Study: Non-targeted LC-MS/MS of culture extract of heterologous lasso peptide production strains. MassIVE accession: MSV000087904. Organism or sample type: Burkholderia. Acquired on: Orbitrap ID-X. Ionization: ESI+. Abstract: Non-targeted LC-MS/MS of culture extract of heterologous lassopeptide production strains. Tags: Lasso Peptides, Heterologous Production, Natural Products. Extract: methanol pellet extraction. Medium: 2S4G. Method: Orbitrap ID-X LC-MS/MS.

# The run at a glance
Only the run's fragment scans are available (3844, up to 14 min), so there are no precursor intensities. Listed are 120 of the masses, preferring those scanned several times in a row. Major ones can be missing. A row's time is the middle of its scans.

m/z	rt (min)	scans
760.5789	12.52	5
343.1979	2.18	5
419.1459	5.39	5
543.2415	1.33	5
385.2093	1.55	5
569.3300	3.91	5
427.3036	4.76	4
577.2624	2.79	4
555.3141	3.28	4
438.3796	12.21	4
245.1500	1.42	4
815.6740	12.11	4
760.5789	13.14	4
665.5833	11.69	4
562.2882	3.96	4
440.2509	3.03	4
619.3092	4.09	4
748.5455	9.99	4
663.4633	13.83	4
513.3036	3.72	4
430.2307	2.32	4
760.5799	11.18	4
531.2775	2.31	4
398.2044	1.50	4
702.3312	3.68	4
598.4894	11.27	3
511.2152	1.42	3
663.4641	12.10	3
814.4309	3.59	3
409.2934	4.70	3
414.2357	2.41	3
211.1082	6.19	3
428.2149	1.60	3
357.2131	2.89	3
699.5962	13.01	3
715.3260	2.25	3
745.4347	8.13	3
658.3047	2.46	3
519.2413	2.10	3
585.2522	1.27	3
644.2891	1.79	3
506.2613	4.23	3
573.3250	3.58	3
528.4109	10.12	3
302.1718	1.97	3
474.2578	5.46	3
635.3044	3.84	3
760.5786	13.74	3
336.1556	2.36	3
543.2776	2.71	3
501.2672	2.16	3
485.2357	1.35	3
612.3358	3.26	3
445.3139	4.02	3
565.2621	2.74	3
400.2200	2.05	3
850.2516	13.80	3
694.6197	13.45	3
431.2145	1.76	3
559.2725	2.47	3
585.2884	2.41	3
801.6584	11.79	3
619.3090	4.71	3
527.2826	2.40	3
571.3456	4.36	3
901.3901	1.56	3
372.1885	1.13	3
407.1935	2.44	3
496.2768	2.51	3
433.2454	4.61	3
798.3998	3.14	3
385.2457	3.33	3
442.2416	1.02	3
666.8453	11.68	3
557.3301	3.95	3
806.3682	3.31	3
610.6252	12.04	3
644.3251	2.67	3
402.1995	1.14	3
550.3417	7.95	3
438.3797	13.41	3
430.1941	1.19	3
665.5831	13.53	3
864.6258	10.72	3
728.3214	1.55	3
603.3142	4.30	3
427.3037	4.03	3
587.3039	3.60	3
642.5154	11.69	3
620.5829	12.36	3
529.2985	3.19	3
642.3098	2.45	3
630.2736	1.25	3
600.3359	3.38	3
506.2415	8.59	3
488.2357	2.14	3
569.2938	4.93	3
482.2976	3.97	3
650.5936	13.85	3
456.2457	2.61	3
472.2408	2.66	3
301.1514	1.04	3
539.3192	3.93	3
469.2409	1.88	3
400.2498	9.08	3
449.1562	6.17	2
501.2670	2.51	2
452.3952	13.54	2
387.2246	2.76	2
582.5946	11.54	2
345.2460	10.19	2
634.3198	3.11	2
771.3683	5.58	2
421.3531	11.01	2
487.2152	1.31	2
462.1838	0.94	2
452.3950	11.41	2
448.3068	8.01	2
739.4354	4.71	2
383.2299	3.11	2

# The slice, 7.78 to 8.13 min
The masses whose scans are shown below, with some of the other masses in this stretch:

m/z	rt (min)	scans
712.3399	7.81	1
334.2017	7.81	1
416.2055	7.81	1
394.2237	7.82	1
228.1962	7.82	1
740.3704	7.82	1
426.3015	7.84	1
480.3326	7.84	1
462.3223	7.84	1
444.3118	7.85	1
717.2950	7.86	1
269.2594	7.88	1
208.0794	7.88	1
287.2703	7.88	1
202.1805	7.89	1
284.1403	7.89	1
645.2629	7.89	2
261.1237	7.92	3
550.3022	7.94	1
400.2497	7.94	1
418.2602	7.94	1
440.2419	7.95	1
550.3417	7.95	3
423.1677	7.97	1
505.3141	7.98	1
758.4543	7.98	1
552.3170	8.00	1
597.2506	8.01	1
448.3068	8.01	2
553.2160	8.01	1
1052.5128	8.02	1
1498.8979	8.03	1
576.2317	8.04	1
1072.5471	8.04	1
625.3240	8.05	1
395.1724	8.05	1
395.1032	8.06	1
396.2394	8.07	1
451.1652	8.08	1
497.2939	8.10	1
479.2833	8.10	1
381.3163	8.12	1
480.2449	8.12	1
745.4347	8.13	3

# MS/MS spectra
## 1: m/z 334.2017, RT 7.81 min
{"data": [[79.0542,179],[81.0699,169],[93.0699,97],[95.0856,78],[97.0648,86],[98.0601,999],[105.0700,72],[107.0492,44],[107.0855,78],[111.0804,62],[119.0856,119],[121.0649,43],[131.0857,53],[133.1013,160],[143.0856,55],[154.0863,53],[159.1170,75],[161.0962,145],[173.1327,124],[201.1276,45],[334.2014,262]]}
The ion is C19H28NO4+.
Fragment ions:
79.0542 C6H7+
81.0699 C6H9+
93.0699 C7H9+
95.0856 C7H11+
97.0648 C6H9O+
98.0601 C5H8NO+
105.0700 C8H9+
107.0492 C7H7O+
107.0855 C8H11+
111.0804 C7H11O+
119.0856 C9H11+
121.0649 C8H9O+
131.0857 C10H11+
133.1013 C10H13+
143.0856 C11H11+ (loss of C8H17NO4)
154.0863 C8H12NO2+ (loss of C11H16O2)
159.1170 C12H15+ (loss of C7H13NO4)
161.0962 C11H13O+ (loss of C8H15NO3)
173.1327 C13H17+ (loss of C6H11NO4)
201.1276 C14H17O+ (loss of C5H11NO3)
334.2014 C19H28NO4+ (precursor)

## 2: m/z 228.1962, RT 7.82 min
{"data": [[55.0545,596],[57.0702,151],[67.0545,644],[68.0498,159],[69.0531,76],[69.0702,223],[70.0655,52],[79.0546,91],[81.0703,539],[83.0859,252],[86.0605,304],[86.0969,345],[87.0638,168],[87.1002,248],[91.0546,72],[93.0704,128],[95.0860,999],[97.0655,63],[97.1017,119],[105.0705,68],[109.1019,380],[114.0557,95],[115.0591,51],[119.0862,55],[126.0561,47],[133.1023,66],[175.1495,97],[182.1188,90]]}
The ion is C13H26NO2+.
Ranked candidates for C13H25NO2 [M+H]+:
13-aminotridec-8-enoic acid, NCCCCC=CCCCCCCC(=O)O 35%
something else 65%
Fragment ions:
55.0545 C4H7+ (loss of C9H19NO2)
57.0702 C4H9+ (loss of C9H17NO2)
67.0545 C5H7+ (loss of C8H19NO2)
68.0498 C4H6N+ (loss of C9H20O2)
69.0702 C5H9+ (loss of C8H17NO2)
70.0655 C4H8N+ (loss of C9H18O2)
79.0546 C6H7+
81.0703 C6H9+ (loss of C7H17NO2)
83.0859 C6H11+ (loss of C7H15NO2)
86.0605 C4H8NO+ (loss of C9H18O)
86.0969 C5H12N+ (loss of C8H14O2)
91.0546 C7H7+
93.0704 C7H9+
95.0860 C7H11+ (loss of C6H15NO2)
97.0655 C6H9O+ (loss of C7H17NO)
97.1017 C7H13+ (loss of C6H13NO2)
105.0705 C8H9+
109.1019 C8H13+ (loss of C5H13NO2)
114.0557 C5H8NO2+ (loss of C8H18)
119.0862 C9H11+

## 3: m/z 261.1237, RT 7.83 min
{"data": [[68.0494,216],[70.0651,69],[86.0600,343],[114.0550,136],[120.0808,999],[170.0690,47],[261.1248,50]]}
Ion C14H17N2O3+, likely [M+H]+ of C14H16N2O3; structure open. Class: Carboxylic acids and derivatives.
Fragment ions:
68.0494 C4H6N+ (loss of C10H11NO3)
70.0651 C4H8N+ (loss of C10H9NO3)
86.0600 C4H8NO+ (loss of C10H9NO2)
114.0550 C5H8NO2+ (loss of C9H9NO)
120.0808 C8H10N+ (loss of C6H7NO3)
261.1248 C14H17N2O3+ (precursor)

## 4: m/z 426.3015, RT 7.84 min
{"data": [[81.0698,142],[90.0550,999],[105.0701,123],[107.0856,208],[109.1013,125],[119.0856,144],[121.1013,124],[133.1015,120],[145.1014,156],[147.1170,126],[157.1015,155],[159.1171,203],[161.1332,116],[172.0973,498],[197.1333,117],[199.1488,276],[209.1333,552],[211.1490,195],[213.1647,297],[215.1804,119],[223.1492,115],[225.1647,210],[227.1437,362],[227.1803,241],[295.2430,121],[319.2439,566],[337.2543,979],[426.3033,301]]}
Ion C27H40NO3+, likely [M+H-2H2O]+ of C27H43NO5; structure open. Class: Steroids and steroid derivatives.
Fragment ions:
81.0698 C6H9+
90.0550 C3H8NO2+
105.0701 C8H9+
107.0856 C8H11+
109.1013 C8H13+
119.0856 C9H11+
121.1013 C9H13+
133.1015 C10H13+
145.1014 C11H13+
147.1170 C11H15+
157.1015 C12H13+
159.1171 C12H15+
161.1332 C12H17+
172.0973 C8H14NO3+
197.1333 C15H17+
199.1488 C15H19+
209.1333 C16H17+
211.1490 C16H19+
213.1647 C16H21+
215.1804 C16H23+
223.1492 C17H19+
225.1647 C17H21+
227.1437 C16H19O+ (loss of C11H21NO2)
227.1803 C17H23+ (loss of C10H17NO3)
295.2430 C22H31+ (loss of C5H9NO3)
426.3033 C27H40NO3+ (precursor)

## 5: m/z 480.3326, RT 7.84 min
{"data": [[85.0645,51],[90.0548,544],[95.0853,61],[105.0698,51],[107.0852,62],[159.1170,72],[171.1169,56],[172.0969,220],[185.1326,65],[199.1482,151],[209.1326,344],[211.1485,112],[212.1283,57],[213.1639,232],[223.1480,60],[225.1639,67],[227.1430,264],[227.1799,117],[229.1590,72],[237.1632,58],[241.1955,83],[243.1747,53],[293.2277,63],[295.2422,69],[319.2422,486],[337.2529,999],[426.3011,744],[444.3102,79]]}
Neutral formula C27H45NO6 ([M+H]+); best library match Ala-CA, SMILES CC(NC(=O)CCC(C)C1CCC2C3C(O)CC4CC(O)CCC4(C)C3CC(O)C12C)C(=O)O.
Fragment ions:
85.0645 C5H9O+
90.0548 C3H8NO2+
95.0853 C7H11+
105.0698 C8H9+
107.0852 C8H11+
159.1170 C12H15+
171.1169 C13H15+
172.0969 C8H14NO3+ from *C(C)CCC(=O)NC(C)C(=O)O
185.1326 C14H17+
199.1482 C15H19+
209.1326 C16H17+
211.1485 C16H19+
213.1639 C16H21+
223.1480 C17H19+
225.1639 C17H21+
227.1430 C16H19O+
227.1799 C17H23+
229.1590 C16H21O+
237.1632 C18H21+
241.1955 C18H25+
243.1747 C17H23O+
319.2422 C24H31+
337.2529 C24H33O+
426.3011 C27H40NO3+ (loss of 3 H2O)
444.3102 C27H42NO4+ (loss of 2 H2O)

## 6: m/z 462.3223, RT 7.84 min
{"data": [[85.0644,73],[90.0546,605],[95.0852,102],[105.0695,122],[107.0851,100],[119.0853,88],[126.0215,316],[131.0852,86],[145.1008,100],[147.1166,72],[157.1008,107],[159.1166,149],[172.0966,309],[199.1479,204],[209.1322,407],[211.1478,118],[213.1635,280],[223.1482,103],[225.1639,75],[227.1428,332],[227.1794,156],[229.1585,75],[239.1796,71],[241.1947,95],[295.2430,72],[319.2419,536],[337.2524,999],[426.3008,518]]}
Elutes with scan 5, and together they fit one molecule, C27H45NO6, as [M+H]+ there and [M+H-H2O]+ here. C27H45NO6, seen as [M+H-H2O]+. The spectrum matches Ala-CA, CC(NC(=O)CCC(C)C1CCC2C3C(O)CC4CC(O)CCC4(C)C3CC(O)C12C)C(=O)O (MSI level 2).
Fragment ions:
85.0644 C5H9O+
90.0546 C3H8NO2+
105.0695 C8H9+
107.0851 C8H11+
119.0853 C9H11+
131.0852 C10H11+
145.1008 C11H13+
147.1166 C11H15+
157.1008 C12H13+
159.1166 C12H15+
172.0966 C8H14NO3+ from *C(C)CCC(=O)NC(C)C(=O)O
199.1479 C15H19+
209.1322 C16H17+
211.1478 C16H19+
213.1635 C16H21+
223.1482 C17H19+
225.1639 C17H21+
227.1428 C16H19O+
227.1794 C17H23+
229.1585 C16H21O+
239.1796 C18H23+
241.1947 C18H25+
295.2430 C22H31+ (loss of C5H13NO5)
319.2419 C24H31+
337.2524 C24H33O+
426.3008 C27H40NO3+ (loss of 2 H2O)

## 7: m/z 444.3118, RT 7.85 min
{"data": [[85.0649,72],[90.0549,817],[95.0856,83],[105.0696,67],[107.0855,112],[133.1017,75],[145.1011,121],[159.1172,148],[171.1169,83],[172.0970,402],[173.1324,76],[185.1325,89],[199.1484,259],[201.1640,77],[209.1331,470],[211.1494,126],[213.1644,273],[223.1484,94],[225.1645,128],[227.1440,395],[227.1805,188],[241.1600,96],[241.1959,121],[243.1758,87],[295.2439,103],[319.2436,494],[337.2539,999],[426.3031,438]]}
Appears at about the same time as scan 5, and together they fit one molecule, C27H45NO6, as [M+H]+ there and [M+H-2H2O]+ here. [M+H-2H2O]+ of Ala-CA (C27H45NO6); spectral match. CC(NC(=O)CCC(C)C1CCC2C3C(O)CC4CC(O)CCC4(C)C3CC(O)C12C)C(=O)O No standard was run, so an isomer is possible.
Fragment ions:
90.0549 C3H8NO2+
95.0856 C7H11+
105.0696 C8H9+
107.0855 C8H11+
133.1017 C10H13+
145.1011 C11H13+
159.1172 C12H15+
171.1169 C13H15+
172.0970 C8H14NO3+ from *C(C)CCC(=O)NC(C)C(=O)O
185.1325 C14H17+
199.1484 C15H19+
201.1640 C15H21+
209.1331 C16H17+
213.1644 C16H21+
223.1484 C17H19+
225.1645 C17H21+
227.1440 C16H19O+
227.1805 C17H23+
241.1959 C18H25+
337.2539 C24H33O+ (loss of C3H9NO3)

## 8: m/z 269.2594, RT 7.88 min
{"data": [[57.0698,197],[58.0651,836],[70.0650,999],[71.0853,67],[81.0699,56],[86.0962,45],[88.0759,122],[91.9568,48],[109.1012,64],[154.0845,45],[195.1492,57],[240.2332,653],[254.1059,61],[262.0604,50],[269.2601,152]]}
The ion is C16H33N2O+.
Fragment ions:
57.0698 C4H9+
58.0651 C3H8N+
70.0650 C4H8N+ (loss of C12H25NO)
71.0853 C5H11+ (loss of C11H22N2O)
81.0699 C6H9+ (loss of C10H24N2O)
86.0962 C5H12N+ (loss of C11H21NO)
88.0759 C4H10NO+ (loss of C12H23N)
109.1012 C8H13+ (loss of C8H20N2O)
240.2332 C15H30NO+ (loss of CH3N)
269.2601 C16H33N2O+ (precursor)

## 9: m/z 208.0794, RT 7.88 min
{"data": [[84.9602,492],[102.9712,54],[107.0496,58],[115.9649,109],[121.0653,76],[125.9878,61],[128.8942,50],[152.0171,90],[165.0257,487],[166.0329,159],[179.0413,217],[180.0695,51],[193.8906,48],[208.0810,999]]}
Losses from the precursor: C3H6 to 166.0329, C4H8 to 152.0171. Fragments with one fitting formula: 121.0653 C8H9O+, 107.0496 C7H7O+. Formula: undetermined. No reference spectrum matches.

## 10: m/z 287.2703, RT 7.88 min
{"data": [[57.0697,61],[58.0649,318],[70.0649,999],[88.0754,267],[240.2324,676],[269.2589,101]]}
Ion C16H35N2O2+, likely [M+H]+ of C16H34N2O2; structure open.
Fragment ions:
57.0697 C4H9+
58.0649 C3H8N+
70.0649 C4H8N+
88.0754 C4H10NO+ (loss of C12H25NO)
240.2324 C15H30NO+ (loss of CH5NO)
269.2589 C16H33N2O+ (loss of H2O)

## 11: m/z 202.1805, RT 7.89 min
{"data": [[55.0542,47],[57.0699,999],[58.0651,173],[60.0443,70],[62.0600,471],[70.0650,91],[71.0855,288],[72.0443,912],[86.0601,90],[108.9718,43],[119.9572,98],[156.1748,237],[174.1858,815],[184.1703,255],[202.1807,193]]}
Ion C11H24NO2+, likely [M+H]+ of C11H23NO2; structure open. Class: Carboxylic acids and derivatives.
Ranked candidates for C11H23NO2 [M+H]+:
CCCCCCCCN(C=O)CCO (in silico) 19%
something else 81%
Fragment ions:
55.0542 C4H7+ (loss of C7H17NO2)
57.0699 C4H9+ (loss of C7H15NO2)
58.0651 C3H8N+ (loss of C8H16O2)
60.0443 C2H6NO+ (loss of C9H18O)
62.0600 C2H8NO+ (loss of C9H16O)
70.0650 C4H8N+ (loss of C7H16O2)
71.0855 C5H11+ (loss of C6H13NO2)
72.0443 C3H6NO+ (loss of C8H18O)
86.0601 C4H8NO+ (loss of C7H16O)
156.1748 C10H22N+ (loss of CH2O2)
174.1858 C10H24NO+ (loss of CO)
184.1703 C11H22NO+ (loss of H2O)
202.1807 C11H24NO2+ (precursor)

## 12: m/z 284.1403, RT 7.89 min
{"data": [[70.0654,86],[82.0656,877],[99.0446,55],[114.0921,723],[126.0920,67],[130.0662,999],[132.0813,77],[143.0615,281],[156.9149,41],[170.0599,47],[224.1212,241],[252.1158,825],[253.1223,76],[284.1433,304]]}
Ion formula probably C16H18N3O2+.

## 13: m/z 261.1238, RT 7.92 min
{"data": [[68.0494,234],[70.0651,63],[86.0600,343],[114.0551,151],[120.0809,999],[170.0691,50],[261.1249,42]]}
Ion C14H17N2O3+, likely [M+H]+ of C14H16N2O3; structure open. Class: Carboxylic acids and derivatives.
Fragment ions:
68.0494 C4H6N+ (loss of C10H11NO3)
70.0651 C4H8N+ (loss of C10H9NO3)
86.0600 C4H8NO+ (loss of C10H9NO2)
114.0551 C5H8NO2+ (loss of C9H9NO)
120.0809 C8H10N+ (loss of C6H7NO3)
261.1249 C14H17N2O3+ (precursor)

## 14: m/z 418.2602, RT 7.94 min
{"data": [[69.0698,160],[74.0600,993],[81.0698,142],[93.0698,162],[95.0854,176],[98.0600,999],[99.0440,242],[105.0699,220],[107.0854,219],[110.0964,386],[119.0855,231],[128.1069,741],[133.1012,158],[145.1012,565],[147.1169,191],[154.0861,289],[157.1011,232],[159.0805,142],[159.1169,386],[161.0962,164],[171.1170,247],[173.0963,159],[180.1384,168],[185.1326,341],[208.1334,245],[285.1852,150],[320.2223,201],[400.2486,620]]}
Ion C24H36NO5+, likely [M+H]+ of C24H35NO5; structure open.
Ranked candidates for C24H35NO5 [M+H]+:
CC(C=CC1CC(C)=CC(=O)O1)=CCC1OC(C)C(NC(=O)C=CC(C)O)CC1C (in silico) 9%
CC(=O)C=CC(=O)NC1CC(C)C(CC=C(C)C=CC2CC3(CCO2)CO3)OC1C 9%
something else 82%
Fragment ions:
69.0698 C5H9+
74.0600 C3H8NO+
81.0698 C6H9+
93.0698 C7H9+
95.0854 C7H11+
98.0600 C5H8NO+
99.0440 C5H7O2+
105.0699 C8H9+
107.0854 C8H11+
110.0964 C7H12N+
119.0855 C9H11+
128.1069 C7H14NO+
133.1012 C10H13+
145.1012 C11H13+
147.1169 C11H15+
154.0861 C8H12NO2+
157.1011 C12H13+
159.0805 C11H11O+
159.1169 C12H15+
161.0962 C11H13O+
171.1170 C13H15+
173.0963 C12H13O+
180.1384 C11H18NO+
185.1326 C14H17+
208.1334 C12H18NO2+
285.1852 C19H25O2+ (loss of C5H11NO3)
320.2223 C19H30NO3+ (loss of C5H6O2)
400.2486 C24H34NO4+ (loss of H2O)

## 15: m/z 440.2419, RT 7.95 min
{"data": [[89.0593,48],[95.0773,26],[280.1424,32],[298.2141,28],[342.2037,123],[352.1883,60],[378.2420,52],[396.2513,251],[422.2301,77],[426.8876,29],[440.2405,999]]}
Elutes with scan 14, and together they fit one molecule, C24H35NO5, as [M+H]+ there and [M+Na]+ here. The ion is then C24H35NNaO5+.
Fragment ions:
280.1424 C17H21NaO2+•
298.2141 C18H29NNaO+ (loss of C6H6O4)
342.2037 C19H29NNaO3+ (loss of C5H6O2)
352.1883 C20H27NNaO3+ (loss of C4H8O2)
378.2420 C23H33NNaO2+ (loss of CH2O3)
396.2513 C23H35NNaO3+ (loss of CO2)
422.2301 C24H33NNaO4+ (loss of H2O)
440.2405 C24H35NNaO5+ (precursor)

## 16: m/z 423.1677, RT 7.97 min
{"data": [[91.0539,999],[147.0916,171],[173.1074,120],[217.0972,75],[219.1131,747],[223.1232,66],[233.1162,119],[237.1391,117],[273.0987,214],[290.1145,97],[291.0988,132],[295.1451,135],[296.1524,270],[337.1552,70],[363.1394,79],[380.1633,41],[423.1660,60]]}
Fragments with one fitting formula: 173.1074 C11H13N2+, 147.0916 C9H11N2+, 91.0539 C7H7+. Candidate ion formulas, none certain: C22H23N4O5+, score 0.12. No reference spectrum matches.

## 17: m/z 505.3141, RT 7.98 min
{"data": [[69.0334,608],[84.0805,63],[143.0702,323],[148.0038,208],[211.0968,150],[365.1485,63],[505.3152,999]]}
Fragments with one fitting formula: 143.0702 C7H11O3+, 84.0805 C5H10N+, 69.0334 C4H5O+. Formula: undetermined. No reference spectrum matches.

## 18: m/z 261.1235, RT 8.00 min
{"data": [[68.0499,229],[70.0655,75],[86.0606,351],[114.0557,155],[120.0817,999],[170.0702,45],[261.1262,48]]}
Ion C14H17N2O3+, likely [M+H]+ of C14H16N2O3; structure open. Class: Carboxylic acids and derivatives.
Fragment ions:
68.0499 C4H6N+ (loss of C10H11NO3)
70.0655 C4H8N+ (loss of C10H9NO3)
86.0606 C4H8NO+ (loss of C10H9NO2)
114.0557 C5H8NO2+ (loss of C9H9NO)
120.0817 C8H10N+ (loss of C6H7NO3)
261.1262 C14H17N2O3+ (precursor)

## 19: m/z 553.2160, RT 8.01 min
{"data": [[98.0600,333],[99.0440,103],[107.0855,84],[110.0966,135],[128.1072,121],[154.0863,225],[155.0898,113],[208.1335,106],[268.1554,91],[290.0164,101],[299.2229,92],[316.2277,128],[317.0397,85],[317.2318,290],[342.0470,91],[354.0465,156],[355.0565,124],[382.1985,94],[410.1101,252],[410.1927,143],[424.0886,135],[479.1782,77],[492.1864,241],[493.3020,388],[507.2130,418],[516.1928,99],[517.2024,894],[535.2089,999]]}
Fragments with one fitting formula: 154.0863 C8H12NO2+, 128.1072 C7H14NO+, 110.0966 C7H12N+, 107.0855 C8H11+, 99.0440 C5H7O2+, 98.0600 C5H8NO+. Formula: undetermined. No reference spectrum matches.

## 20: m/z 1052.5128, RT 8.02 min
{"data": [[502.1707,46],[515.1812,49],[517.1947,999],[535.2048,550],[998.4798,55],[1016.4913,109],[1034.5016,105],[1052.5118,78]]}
Losses from the precursor: H2O to 1034.5016, 2 H2O to 1016.4913. Formula: undetermined. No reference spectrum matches.

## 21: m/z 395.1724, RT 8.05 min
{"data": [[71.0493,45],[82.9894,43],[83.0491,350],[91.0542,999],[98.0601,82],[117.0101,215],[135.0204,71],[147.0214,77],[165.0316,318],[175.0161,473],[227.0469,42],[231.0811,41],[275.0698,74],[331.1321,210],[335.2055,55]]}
Fragments with one fitting formula: 98.0601 C5H8NO+, 91.0542 C7H7+, 83.0491 C5H7O+. Formula: undetermined. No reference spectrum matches.

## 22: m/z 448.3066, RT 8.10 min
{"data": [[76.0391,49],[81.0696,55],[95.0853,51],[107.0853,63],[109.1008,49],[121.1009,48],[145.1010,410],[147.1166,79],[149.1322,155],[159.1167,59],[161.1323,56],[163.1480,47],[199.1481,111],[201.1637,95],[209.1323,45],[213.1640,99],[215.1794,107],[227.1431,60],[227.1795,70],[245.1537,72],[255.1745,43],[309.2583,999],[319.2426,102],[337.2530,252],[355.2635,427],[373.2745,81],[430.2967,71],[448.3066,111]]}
The ion is C26H42NO5+. Class: Steroids and steroid derivatives.
Fragment ions:
76.0391 C2H6NO2+
81.0696 C6H9+
95.0853 C7H11+
107.0853 C8H11+
109.1008 C8H13+
121.1009 C9H13+
145.1010 C11H13+
147.1166 C11H15+
149.1322 C11H17+
159.1167 C12H15+
161.1323 C12H17+
163.1480 C12H19+
199.1481 C15H19+
201.1637 C15H21+
209.1323 C16H17+
213.1640 C16H21+
215.1794 C16H23+
227.1431 C16H19O+
227.1795 C17H23+
245.1537 C16H21O2+
255.1745 C18H23O+ (loss of C8H19NO4)
309.2583 C23H33+ (loss of C3H9NO5)
319.2426 C24H31+
337.2530 C24H33O+
355.2635 C24H35O2+ (loss of C2H7NO3)
373.2745 C24H37O3+ (loss of C2H5NO2)
430.2967 C26H40NO4+ (loss of H2O)
448.3066 C26H42NO5+ (precursor)

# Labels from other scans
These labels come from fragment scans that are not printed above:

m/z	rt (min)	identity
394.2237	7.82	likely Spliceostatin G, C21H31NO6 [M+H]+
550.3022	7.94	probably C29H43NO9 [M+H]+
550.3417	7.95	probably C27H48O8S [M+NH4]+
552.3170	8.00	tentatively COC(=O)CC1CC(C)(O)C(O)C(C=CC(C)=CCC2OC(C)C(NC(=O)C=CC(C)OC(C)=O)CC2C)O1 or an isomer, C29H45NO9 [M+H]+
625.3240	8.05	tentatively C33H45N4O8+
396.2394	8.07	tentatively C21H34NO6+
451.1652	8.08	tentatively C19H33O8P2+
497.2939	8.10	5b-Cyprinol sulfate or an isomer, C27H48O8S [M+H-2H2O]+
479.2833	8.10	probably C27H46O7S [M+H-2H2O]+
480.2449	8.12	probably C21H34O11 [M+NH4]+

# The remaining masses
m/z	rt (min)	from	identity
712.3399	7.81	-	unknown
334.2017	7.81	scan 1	C19H28NO4+
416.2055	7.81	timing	probably [M+Na]+ of the molecule that gives 394.2237 (likely Spliceostatin G)
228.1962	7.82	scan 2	C13H26NO2+
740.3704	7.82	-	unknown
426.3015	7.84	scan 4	probably C27H43NO5 [M+H-2H2O]+
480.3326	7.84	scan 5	putatively Ala-CA, C27H45NO6 [M+H]+
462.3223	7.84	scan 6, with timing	probably [M+H-H2O]+ of the molecule that gives 480.3326 (putatively Ala-CA)
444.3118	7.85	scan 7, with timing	probably [M+H-2H2O]+ of the molecule that gives 480.3326 (putatively Ala-CA)
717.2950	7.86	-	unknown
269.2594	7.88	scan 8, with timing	probably [M+H-H2O]+ of the molecule that gives 287.2703 (C16H34N2O2)
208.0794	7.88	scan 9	unknown
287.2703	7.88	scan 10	probably C16H34N2O2 [M+H]+
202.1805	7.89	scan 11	probably C11H23NO2 [M+H]+
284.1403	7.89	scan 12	tentatively C16H18N3O2+
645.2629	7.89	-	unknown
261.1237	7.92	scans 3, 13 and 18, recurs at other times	probably C14H16N2O3 [M+H]+ (perhaps background, or a peak's tail)
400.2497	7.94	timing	probably [M+H-H2O]+ of the molecule that gives 418.2602 (C24H35NO5)
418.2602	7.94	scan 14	probably C24H35NO5 [M+H]+
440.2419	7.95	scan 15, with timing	probably [M+Na]+ of the molecule that gives 418.2602 (C24H35NO5)
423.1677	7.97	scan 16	unknown
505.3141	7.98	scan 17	unknown
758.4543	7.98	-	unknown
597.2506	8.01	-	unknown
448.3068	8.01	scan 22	C26H42NO5+
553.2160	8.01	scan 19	unknown
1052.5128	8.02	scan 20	unknown
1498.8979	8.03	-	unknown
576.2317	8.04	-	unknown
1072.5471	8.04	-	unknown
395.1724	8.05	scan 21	unknown
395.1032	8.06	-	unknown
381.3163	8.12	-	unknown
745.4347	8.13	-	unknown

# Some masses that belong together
- At 7.82 min, 2 masses probably come from one molecule, likely Spliceostatin G (C21H31NO6): 394.2237 [M+H]+ and 416.2055 [M+Na]+.
- At 7.84 min, 3 masses probably come from one molecule, putatively Ala-CA (C27H45NO6): 480.3326 [M+H]+, 462.3223 [M+H-H2O]+ and 444.3118 [M+H-2H2O]+.
- At 7.88 min, 2 masses probably come from one molecule, C16H34N2O2: 287.2703 [M+H]+ and 269.2594 [M+H-H2O]+.
- At 7.94 min, 3 masses probably come from one molecule, C24H35NO5: 418.2602 [M+H]+, 440.2419 [M+Na]+ and 400.2497 [M+H-H2O]+.